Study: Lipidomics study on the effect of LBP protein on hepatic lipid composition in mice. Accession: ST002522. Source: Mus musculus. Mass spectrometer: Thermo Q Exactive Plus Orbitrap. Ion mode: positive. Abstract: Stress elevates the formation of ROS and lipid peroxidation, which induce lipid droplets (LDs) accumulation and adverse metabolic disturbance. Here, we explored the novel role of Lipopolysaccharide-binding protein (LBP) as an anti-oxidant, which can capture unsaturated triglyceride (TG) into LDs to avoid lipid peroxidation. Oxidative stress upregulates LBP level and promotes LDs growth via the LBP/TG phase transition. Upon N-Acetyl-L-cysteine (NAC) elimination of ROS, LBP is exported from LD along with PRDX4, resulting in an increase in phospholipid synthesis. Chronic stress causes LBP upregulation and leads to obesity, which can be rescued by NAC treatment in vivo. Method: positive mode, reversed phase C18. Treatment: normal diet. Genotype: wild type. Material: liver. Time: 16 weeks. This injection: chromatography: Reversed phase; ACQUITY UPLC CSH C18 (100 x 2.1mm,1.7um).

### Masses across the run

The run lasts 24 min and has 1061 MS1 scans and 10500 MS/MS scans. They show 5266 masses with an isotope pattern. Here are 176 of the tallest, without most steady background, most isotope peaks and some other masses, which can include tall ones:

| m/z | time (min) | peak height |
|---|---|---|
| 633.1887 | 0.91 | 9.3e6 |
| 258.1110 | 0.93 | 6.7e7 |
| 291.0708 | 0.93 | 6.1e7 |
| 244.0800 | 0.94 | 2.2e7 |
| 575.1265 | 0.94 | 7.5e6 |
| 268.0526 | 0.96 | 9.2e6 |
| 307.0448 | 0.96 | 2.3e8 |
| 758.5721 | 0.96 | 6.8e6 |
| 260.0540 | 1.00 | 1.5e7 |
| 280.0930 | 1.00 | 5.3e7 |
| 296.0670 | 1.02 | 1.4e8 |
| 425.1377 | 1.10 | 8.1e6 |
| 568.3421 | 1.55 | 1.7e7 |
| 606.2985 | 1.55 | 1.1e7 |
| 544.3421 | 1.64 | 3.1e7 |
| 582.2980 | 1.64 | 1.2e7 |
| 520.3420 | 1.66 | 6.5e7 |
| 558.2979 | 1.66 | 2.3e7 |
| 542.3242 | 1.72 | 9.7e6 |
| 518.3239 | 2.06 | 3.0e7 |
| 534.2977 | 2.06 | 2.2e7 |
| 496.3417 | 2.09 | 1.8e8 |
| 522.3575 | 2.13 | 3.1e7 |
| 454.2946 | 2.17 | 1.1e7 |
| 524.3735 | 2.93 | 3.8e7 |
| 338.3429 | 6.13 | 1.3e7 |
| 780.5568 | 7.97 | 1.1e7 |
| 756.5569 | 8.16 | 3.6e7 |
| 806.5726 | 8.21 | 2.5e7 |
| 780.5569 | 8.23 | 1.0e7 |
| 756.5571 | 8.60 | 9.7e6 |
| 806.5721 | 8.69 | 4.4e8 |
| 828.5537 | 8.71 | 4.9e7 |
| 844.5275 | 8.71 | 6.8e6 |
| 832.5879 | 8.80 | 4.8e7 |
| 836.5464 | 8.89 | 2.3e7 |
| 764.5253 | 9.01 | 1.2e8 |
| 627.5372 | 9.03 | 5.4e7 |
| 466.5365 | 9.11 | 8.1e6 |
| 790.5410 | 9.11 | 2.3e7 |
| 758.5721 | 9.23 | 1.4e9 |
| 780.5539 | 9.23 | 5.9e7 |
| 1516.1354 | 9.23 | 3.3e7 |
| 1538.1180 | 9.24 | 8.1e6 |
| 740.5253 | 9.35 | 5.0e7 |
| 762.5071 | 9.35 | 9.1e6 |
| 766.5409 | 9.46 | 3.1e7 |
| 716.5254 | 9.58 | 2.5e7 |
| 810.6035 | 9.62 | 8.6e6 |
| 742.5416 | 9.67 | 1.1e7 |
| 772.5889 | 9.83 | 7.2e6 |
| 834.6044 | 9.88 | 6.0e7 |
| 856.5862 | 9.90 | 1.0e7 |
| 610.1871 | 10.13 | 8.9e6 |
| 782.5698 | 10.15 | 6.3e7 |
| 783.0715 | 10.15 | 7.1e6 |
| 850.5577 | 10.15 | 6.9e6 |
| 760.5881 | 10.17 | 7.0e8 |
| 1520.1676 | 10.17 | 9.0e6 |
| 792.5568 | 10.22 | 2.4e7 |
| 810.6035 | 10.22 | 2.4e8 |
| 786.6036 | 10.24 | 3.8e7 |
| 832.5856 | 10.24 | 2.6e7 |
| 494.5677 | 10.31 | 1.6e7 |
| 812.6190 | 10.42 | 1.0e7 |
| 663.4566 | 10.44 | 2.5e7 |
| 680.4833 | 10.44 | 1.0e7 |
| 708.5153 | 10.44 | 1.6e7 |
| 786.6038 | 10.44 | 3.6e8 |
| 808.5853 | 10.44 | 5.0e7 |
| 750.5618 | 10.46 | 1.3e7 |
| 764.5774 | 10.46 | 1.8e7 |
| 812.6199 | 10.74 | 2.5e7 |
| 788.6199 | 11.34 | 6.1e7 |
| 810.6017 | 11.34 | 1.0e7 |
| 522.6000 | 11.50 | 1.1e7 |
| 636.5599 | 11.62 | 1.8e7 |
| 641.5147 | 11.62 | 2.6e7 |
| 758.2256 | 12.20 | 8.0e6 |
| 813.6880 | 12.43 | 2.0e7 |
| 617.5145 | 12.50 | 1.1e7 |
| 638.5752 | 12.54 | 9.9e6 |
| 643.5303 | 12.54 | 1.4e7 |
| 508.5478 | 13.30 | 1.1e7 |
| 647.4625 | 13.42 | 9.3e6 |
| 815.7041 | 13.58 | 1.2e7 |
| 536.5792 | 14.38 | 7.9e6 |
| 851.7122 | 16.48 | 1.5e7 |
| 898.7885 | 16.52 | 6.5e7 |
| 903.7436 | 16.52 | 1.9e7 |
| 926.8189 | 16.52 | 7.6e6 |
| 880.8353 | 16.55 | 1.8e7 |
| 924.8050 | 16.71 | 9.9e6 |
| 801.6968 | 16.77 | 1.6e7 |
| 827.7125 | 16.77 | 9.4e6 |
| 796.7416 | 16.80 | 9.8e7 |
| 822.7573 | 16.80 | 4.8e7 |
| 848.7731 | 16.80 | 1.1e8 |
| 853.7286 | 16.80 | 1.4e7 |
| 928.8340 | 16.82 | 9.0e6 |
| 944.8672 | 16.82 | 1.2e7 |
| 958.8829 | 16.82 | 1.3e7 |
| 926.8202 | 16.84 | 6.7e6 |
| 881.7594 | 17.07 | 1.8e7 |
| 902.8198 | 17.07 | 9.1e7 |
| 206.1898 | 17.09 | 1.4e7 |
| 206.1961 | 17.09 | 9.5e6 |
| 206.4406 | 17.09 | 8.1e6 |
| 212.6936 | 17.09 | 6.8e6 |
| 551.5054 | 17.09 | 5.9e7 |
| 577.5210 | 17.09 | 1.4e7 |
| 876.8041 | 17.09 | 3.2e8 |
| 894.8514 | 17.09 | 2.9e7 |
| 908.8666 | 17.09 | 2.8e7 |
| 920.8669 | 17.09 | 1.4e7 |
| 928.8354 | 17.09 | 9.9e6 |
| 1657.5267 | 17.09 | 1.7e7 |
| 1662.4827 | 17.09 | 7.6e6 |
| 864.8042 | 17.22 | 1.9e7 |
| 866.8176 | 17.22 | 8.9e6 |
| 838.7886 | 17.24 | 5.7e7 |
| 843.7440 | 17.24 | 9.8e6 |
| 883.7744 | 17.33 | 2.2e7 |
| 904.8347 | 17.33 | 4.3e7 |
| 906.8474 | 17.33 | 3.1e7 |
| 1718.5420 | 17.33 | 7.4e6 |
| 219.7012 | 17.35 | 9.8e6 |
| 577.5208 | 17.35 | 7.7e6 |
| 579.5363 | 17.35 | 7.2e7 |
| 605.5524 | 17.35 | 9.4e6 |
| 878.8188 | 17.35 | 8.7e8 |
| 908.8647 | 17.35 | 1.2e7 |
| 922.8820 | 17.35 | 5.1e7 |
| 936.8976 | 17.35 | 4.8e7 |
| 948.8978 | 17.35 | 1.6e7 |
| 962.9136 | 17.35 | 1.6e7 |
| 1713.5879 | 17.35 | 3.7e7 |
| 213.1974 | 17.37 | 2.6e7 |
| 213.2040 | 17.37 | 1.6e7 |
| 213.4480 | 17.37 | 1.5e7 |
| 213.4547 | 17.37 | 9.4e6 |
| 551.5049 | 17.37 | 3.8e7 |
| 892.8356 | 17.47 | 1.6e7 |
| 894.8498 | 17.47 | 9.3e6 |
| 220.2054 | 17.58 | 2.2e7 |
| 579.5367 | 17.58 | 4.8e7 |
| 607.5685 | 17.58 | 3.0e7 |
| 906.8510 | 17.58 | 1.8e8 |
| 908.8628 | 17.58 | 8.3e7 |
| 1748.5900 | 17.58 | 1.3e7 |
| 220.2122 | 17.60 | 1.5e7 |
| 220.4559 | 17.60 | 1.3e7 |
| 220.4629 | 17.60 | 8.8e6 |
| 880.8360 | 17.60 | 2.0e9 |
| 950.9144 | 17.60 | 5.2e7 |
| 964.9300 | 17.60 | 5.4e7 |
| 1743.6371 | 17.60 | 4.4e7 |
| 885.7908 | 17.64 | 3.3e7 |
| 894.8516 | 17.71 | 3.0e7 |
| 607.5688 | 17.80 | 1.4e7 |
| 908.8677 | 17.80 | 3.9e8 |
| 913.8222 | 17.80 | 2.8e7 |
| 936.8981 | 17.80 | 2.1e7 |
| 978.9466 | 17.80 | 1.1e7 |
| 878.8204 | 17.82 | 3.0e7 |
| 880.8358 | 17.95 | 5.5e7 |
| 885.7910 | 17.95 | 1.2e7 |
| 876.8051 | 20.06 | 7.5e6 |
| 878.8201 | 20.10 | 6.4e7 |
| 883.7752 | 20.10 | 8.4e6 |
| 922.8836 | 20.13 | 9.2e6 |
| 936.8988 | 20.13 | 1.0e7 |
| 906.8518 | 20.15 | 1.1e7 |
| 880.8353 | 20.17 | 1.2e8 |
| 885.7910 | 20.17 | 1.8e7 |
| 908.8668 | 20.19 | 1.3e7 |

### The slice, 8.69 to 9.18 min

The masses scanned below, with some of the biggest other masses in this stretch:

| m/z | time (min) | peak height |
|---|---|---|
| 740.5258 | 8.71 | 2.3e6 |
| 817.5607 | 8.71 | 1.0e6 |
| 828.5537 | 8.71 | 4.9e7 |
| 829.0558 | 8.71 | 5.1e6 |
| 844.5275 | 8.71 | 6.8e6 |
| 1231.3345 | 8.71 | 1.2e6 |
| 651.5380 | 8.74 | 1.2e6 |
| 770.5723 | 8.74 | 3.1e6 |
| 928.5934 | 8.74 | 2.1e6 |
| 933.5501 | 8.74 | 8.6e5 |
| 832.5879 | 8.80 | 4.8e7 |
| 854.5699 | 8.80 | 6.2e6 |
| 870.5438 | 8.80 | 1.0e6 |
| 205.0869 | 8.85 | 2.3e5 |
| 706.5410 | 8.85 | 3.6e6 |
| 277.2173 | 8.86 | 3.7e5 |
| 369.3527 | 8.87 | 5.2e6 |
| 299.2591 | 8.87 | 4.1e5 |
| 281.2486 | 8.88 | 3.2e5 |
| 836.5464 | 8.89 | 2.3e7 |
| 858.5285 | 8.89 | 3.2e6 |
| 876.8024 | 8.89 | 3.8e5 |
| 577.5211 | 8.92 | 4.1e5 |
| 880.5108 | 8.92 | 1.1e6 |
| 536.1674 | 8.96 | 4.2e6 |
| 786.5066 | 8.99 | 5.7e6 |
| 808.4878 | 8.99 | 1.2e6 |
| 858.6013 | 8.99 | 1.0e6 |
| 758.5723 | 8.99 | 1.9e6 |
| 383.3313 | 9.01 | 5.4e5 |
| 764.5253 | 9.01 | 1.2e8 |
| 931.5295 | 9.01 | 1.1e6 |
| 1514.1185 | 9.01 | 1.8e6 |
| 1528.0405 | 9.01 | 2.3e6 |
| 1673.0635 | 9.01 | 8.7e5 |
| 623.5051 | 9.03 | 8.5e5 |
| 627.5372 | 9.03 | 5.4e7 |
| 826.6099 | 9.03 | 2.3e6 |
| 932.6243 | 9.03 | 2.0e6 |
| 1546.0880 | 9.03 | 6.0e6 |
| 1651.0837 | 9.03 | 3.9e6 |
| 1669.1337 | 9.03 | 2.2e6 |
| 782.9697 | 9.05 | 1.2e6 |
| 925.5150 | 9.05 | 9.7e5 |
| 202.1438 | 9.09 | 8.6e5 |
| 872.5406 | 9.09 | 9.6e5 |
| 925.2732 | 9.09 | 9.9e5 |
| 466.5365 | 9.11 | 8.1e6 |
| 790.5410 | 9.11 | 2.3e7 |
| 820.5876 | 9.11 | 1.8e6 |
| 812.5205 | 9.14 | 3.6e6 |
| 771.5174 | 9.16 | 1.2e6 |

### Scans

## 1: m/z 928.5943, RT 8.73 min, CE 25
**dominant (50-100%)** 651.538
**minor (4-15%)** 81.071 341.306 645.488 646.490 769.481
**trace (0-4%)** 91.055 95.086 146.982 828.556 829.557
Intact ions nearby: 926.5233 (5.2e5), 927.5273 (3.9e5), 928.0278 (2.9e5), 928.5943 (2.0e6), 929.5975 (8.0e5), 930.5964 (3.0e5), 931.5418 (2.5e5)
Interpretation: Likely the lipid PI 40:6 (C49H83O13P, [M+NH4]+). This scan alone may not settle the call.
Fragment ions:
  341.306 C21H41O3+
  81.071 C6H9+

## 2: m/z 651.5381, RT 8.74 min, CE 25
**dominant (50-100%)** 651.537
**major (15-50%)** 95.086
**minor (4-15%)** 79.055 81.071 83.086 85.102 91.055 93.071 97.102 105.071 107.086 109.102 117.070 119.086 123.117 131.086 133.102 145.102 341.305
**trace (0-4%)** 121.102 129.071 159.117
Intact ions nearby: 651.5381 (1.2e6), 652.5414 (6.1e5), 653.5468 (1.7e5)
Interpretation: Elutes with scan 1, whose fragments include this mass, so it may be a piece broken off in the ion source. Going by this scan only: C43H71O4+; most likely C43H72O5 as [M+H-H2O]+. No structure assigned.
Fragment ions:
  651.537 precursor
  159.117 C12H15+
  145.102 C11H13+
  133.102 C10H13+
  131.086 C10H11+
  129.071 C10H9+
  123.117 C9H15+
  121.102 C9H13+
  119.086 C9H11+
  117.070 C9H9+
  109.102 C8H13+
  107.086 C8H11+
  105.071 C8H9+
  97.102 C7H13+
  95.086 C7H11+
  93.071 C7H9+
  91.055 C7H7+
  85.102 C6H13+
  83.086 C6H11+
  81.071 C6H9+
  79.055 C6H7+

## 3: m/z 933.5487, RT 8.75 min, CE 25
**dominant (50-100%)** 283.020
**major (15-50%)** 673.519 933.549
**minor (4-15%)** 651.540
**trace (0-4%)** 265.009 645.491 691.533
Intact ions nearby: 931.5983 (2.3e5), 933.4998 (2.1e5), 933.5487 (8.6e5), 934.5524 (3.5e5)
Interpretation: Elutes with scan 1, and the two masses fit one molecule, C49H83O13P, as [M+NH4]+ there and [M+Na]+ here. That would make the ion C49H83NaO13P+.

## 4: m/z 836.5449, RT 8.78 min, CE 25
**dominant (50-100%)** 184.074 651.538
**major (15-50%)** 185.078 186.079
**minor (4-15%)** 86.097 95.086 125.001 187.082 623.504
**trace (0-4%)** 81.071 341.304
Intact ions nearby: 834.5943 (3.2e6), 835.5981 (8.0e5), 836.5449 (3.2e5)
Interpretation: Level 3: PS 40:6 | C46H78NO10P | [M+H]+.
Fragment ions:
  623.504 C34H72O7P+
  95.086 C7H11+

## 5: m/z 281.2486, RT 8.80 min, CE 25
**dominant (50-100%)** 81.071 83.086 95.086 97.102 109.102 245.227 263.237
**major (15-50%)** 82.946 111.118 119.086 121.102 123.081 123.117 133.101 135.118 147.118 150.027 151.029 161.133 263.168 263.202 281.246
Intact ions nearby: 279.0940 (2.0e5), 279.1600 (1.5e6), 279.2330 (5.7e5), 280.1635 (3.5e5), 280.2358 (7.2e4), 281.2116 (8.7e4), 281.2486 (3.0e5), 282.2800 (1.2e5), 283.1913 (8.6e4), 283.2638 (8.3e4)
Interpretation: The ion is C18H33O2+. Class: Fatty Acyls.
Fragment ions:
  147.118 C11H15+
  135.118 C10H15+
  133.101 C10H13+
  123.117 C9H15+
  123.081 C8H11O+
  121.102 C9H13+
  119.086 C9H11+
  111.118 C8H15+
  109.102 C8H13+
  97.102 C7H13+
  95.086 C7H11+
  83.086 C6H11+
  81.071 C6H9+

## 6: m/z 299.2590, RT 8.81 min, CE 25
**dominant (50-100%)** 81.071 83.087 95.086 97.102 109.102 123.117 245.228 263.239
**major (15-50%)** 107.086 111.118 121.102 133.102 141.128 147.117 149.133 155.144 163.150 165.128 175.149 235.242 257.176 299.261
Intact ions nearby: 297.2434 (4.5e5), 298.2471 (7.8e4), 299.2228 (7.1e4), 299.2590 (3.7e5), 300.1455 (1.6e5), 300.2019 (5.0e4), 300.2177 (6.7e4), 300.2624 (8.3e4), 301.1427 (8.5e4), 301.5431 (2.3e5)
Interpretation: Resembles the [M+H]+ spectrum of FA 18:2 (m/z 281.2475); the precursor differs by +H2O. That gives C18H35O3+. Treat the relationship as a lead only.
Fragment ions:
  299.261 precursor
  263.239 C18H31O+
  245.228 C18H29+
  163.150 C12H19+
  155.144 C10H19O+
  149.133 C11H17+
  147.117 C11H15+
  141.128 C9H17O+
  133.102 C10H13+
  123.117 C9H15+
  121.102 C9H13+
  111.118 C8H15+
  109.102 C8H13+
  107.086 C8H11+
  97.102 C7H13+
  95.086 C7H11+
  83.087 C6H11+
  81.071 C6H9+

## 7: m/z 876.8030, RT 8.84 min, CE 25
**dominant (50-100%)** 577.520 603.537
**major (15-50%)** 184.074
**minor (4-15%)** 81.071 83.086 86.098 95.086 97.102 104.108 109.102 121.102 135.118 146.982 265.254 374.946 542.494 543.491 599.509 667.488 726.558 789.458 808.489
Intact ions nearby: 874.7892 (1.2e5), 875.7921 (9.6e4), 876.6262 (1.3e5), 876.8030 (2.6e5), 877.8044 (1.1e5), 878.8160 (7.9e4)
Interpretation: Level 3: TG 52:2 | C55H102O6 | [M+NH4]+.
Fragment ions:
  265.254 C18H33O+
  135.118 C10H15+
  121.102 C9H13+
  109.102 C8H13+
  97.102 C7H13+
  95.086 C7H11+
  83.086 C6H11+
  81.071 C6H9+

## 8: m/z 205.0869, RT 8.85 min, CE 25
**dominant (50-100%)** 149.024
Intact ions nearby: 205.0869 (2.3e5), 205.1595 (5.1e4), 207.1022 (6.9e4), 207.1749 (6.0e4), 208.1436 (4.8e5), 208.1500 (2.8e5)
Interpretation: The ion is C12H13O3+.
Fragment ions:
  149.024 C8H5O3+

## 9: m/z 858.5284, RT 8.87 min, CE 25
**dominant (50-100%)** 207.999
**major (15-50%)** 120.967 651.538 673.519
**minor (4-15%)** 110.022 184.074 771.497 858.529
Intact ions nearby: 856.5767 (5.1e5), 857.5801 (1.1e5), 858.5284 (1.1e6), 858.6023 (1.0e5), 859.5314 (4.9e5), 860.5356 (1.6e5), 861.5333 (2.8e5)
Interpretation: Comes out with scan 4, and together they fit one molecule, C46H78NO10P, as [M+H]+ there and [M+Na]+ here. Tentatively the lipid PS 40:6 (C46H78NO10P, [M+Na]+).
Fragment ions:
  858.529 precursor
  207.999 C3H8NNaO6P+
  110.022 C3H5NNaO2+

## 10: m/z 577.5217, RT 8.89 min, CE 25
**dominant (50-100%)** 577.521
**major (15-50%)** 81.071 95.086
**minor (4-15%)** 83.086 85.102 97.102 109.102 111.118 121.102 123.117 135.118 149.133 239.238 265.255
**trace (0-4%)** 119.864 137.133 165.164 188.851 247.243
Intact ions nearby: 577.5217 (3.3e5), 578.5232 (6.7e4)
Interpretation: The ion is C37H69O4+. Class: Glycerolipids.
Fragment ions:
  577.521 precursor
  265.255 C18H33O+
  239.238 C16H31O+
  149.133 C11H17+
  137.133 C10H17+
  135.118 C10H15+
  123.117 C9H15+
  121.102 C9H13+
  111.118 C8H15+
  109.102 C8H13+
  97.102 C7H13+
  95.086 C7H11+
  85.102 C6H13+
  83.086 C6H11+
  81.071 C6H9+

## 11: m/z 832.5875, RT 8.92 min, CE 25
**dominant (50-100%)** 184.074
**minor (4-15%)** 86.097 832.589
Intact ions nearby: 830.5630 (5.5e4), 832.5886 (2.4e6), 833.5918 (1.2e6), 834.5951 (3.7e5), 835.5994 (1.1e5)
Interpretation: C48H83NO8P+; most likely C48H82NO8P as [M+H]+. No structure assigned.
Fragment ions:
  832.589 precursor
  184.074 C5H15NO4P+
  86.097 C5H12N+

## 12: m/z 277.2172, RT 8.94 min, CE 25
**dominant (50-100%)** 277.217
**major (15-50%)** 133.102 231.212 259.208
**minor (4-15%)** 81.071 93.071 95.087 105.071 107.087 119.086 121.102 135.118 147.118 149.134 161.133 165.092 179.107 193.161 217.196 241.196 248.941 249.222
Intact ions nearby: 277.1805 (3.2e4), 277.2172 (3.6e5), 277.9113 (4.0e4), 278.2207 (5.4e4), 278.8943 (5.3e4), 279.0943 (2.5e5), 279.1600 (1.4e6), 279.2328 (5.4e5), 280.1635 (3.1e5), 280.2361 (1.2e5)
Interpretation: The ion is C18H29O2+.
Fragment ions:
  277.217 precursor
  259.208 C18H27O+
  241.196 C18H25+
  231.212 C17H27+
  217.196 C16H25+
  193.161 C13H21O+
  179.107 C11H15O2+
  165.092 C10H13O2+
  161.133 C12H17+
  149.134 C11H17+
  147.118 C11H15+
  135.118 C10H15+
  133.102 C10H13+
  121.102 C9H13+
  119.086 C9H11+
  107.087 C8H11+
  105.071 C8H9+
  95.087 C7H11+
  93.071 C7H9+
  81.071 C6H9+

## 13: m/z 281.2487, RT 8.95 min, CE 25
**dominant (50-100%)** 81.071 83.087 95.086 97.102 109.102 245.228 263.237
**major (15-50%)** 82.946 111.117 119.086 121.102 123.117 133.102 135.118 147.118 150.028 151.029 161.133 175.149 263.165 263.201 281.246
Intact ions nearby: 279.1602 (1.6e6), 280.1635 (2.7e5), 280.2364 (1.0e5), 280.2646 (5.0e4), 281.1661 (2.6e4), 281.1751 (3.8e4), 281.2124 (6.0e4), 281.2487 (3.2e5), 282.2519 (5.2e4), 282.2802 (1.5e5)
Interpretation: The ion is C18H33O2+. Class: Fatty Acyls.
Fragment ions:
  245.228 C18H29+
  147.118 C11H15+
  135.118 C10H15+
  133.102 C10H13+
  123.117 C9H15+
  121.102 C9H13+
  119.086 C9H11+
  111.117 C8H15+
  109.102 C8H13+
  97.102 C7H13+
  95.086 C7H11+
  83.087 C6H11+
  81.071 C6H9+

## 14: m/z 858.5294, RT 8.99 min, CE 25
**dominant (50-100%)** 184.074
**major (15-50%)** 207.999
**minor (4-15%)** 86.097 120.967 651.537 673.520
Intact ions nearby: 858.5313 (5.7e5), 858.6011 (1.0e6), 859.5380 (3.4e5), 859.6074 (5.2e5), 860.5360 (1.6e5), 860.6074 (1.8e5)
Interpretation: This mass peaks at the same time as that of scan 4, and together they fit one molecule, C46H78NO10P, as [M+H]+ there and [M+Na]+ here. That would make the ion C46H78NNaO10P+.
Fragment ions:
  207.999 C3H8NNaO6P+
  86.097 C5H12N+

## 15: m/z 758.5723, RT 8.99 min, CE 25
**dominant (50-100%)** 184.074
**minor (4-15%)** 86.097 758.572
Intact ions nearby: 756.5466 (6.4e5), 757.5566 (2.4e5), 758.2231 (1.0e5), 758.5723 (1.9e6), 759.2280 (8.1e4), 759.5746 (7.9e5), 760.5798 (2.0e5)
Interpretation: Lipid PC 34:2 (C42H80NO8P, [M+H]+); chains and positions are not fixed.
Fragment ions:
  758.572 precursor
  184.074 C5H15NO4P+
  86.097 C5H12N+

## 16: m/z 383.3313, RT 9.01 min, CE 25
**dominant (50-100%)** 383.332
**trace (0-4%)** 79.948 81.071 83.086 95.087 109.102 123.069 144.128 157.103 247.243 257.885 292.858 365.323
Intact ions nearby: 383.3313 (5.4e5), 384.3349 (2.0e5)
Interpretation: The ion is C27H43O+. Class: Steroids and steroid derivatives.
Fragment ions:
  383.332 precursor
  365.323 C27H41+
  157.103 C12H13+
  109.102 C8H13+
  95.087 C7H11+
  83.086 C6H11+
  81.071 C6H9+

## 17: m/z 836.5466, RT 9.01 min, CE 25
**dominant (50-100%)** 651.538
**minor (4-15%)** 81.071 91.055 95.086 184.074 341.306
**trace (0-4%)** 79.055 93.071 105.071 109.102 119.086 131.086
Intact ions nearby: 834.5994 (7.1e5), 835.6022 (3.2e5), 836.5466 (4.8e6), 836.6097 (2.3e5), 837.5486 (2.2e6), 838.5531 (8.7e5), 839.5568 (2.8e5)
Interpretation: Fragments are those of a phosphatidylserine. Mass fits PS 40:6, C46H78NO10P, as [M+H]+. Sum composition; the individual chains are not resolved.
Fragment ions:
  95.086 C7H11+
  91.055 C7H7+
  81.071 C6H9+

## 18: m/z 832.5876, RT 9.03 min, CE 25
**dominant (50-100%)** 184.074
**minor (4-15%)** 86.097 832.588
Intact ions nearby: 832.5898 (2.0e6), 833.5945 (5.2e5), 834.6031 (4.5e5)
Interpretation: C48H83NO8P+; most likely C48H82NO8P as [M+H]+. No structure assigned. Class: Glycerophospholipids.
Fragment ions:
  832.588 precursor
  184.074 C5H15NO4P+
  86.097 C5H12N+

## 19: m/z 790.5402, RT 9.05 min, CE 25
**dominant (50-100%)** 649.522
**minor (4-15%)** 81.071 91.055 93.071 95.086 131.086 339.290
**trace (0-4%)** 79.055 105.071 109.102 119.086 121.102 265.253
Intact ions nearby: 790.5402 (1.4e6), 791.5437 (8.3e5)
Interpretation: [M+H]+ of PE 40:7, C45H76NO8P (rule-based lipid annotation).
Fragment ions:
  131.086 C10H11+
  95.086 C7H11+
  93.071 C7H9+
  91.055 C7H7+
  81.071 C6H9+

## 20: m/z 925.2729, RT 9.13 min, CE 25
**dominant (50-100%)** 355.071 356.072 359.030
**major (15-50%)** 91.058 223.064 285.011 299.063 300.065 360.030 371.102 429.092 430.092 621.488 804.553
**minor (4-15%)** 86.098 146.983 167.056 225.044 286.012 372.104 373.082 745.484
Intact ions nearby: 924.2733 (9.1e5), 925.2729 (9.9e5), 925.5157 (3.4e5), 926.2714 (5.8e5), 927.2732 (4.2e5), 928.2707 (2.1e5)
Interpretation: Likely siloxane background ion.

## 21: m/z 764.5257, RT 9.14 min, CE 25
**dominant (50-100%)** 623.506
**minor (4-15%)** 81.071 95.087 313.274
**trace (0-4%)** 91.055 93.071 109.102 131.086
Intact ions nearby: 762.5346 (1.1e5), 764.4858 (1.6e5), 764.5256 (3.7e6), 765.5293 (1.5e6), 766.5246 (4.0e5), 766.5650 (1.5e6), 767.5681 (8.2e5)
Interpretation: phosphatidylethanolamine; PE 38:6; C43H74NO8P; [M+H]+.
Fragment ions:
  95.087 C7H11+
  81.071 C6H9+

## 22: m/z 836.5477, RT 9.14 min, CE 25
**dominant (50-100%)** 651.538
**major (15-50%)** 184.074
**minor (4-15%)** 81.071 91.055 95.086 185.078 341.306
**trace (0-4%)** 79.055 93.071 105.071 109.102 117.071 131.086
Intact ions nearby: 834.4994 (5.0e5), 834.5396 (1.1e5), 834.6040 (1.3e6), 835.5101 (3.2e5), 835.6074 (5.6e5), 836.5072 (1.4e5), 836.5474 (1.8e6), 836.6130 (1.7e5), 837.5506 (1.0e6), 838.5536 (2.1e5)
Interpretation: Lipid: PS 40:6 (C46H78NO10P, [M+H]+).
Fragment ions:
  95.086 C7H11+
  91.055 C7H7+
  81.071 C6H9+

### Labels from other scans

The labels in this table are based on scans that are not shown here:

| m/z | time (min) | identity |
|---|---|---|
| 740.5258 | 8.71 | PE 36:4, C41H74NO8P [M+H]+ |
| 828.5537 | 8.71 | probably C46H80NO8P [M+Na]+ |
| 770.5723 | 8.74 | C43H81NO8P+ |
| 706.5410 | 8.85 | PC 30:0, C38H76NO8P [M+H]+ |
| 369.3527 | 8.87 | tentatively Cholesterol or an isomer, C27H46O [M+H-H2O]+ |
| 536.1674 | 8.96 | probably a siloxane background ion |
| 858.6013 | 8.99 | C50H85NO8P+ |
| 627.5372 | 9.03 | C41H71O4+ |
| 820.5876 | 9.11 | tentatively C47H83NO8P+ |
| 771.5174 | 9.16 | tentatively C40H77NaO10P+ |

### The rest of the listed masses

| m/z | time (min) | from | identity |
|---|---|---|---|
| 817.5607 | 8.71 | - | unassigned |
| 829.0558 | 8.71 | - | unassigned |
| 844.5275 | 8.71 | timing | probably [M+K]+ of the molecule that gives 828.5537 (C46H80NO8P) |
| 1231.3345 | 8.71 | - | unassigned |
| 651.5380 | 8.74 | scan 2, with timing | C43H71O4+, probably an in-source fragment of the molecule that gives 928.5934 (likely PI 40:6) |
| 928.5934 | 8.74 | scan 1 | likely PI 40:6, C49H83O13P [M+NH4]+ |
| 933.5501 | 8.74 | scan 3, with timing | probably [M+Na]+ of the molecule that gives 928.5934 (likely PI 40:6) |
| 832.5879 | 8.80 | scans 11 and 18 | probably C48H82NO8P [M+H]+ |
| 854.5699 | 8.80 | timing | probably [M+Na]+ of the molecule that gives 832.5879 (C48H82NO8P) |
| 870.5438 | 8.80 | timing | probably [M+K]+ of the molecule that gives 832.5879 (C48H82NO8P) |
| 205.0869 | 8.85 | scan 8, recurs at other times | C12H13O3+ (perhaps background, or a peak's tail) |
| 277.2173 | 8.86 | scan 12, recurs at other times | C18H29O2+ (perhaps background, or a peak's tail) |
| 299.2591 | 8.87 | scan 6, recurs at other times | C18H35O3+ (perhaps background, or a peak's tail) |
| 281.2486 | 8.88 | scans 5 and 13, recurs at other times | C18H33O2+ (perhaps background, or a peak's tail) |
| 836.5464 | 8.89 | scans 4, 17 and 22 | PS 40:6, C46H78NO10P [M+H]+ |
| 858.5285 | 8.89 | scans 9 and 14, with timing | probably [M+Na]+ of the molecule that gives 836.5464 (PS 40:6) |
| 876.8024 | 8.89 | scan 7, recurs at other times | TG 52:2, C55H102O6 [M+NH4]+ (perhaps background, or a peak's tail) |
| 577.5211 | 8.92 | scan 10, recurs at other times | C37H69O4+ (perhaps background, or a peak's tail) |
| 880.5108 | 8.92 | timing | probably [M+2Na-H]+ of the molecule that gives 836.5464 (PS 40:6) |
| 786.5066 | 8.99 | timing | probably [M+Na]+ of the molecule that gives 764.5253 (PE 38:6) |
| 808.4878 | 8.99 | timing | probably [M+2Na-H]+ of the molecule that gives 764.5253 (PE 38:6) |
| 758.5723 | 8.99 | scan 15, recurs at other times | PC 34:2, C42H80NO8P [M+H]+ (perhaps background, or a peak's tail) |
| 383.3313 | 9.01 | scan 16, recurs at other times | C27H43O+ (perhaps background, or a peak's tail) |
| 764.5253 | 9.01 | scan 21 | PE 38:6, C43H74NO8P [M+H]+ |
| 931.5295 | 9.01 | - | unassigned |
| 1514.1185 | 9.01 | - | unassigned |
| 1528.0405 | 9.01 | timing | probably [2M+H]+ of the molecule that gives 764.5253 (PE 38:6) |
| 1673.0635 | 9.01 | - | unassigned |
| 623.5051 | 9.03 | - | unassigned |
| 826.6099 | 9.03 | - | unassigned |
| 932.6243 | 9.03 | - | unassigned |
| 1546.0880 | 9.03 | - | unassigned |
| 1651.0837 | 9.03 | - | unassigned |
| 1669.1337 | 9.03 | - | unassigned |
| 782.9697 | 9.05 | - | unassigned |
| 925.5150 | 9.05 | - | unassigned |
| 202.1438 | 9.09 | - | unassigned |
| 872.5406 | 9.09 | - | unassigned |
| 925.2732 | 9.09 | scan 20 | probably a siloxane background ion |
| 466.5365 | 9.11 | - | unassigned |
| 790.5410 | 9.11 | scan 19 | PE 40:7, C45H76NO8P [M+H]+ |
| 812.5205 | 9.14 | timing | probably [M+Na]+ of the molecule that gives 790.5410 (PE 40:7) |

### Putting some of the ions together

- At 8.71 min, 2 masses probably come from one molecule, C46H80NO8P: 828.5537 [M+Na]+ and 844.5275 [M+K]+.
- At 8.74 min, 3 masses probably come from one molecule, likely PI 40:6 (C49H83O13P): 928.5934 [M+NH4]+, 933.5501 [M+Na]+ and 651.5380 fragment.
- At 8.80 min, 3 masses probably come from one molecule, C48H82NO8P: 832.5879 [M+H]+, 854.5699 [M+Na]+ and 870.5438 [M+K]+.
- At 8.89 min, 3 masses probably come from one molecule, PS 40:6 (C46H78NO10P): 836.5464 [M+H]+, 858.5285 [M+Na]+ and 880.5108 [M+2Na-H]+.
- At 9.01 min, 4 masses probably come from one molecule, PE 38:6 (C43H74NO8P): 764.5253 [M+H]+, 786.5066 [M+Na]+, 808.4878 [M+2Na-H]+ and 1528.0405 [2M+H]+.
- At 9.11 min, 2 masses probably come from one molecule, PE 40:7 (C45H76NO8P): 790.5410 [M+H]+ and 812.5205 [M+Na]+.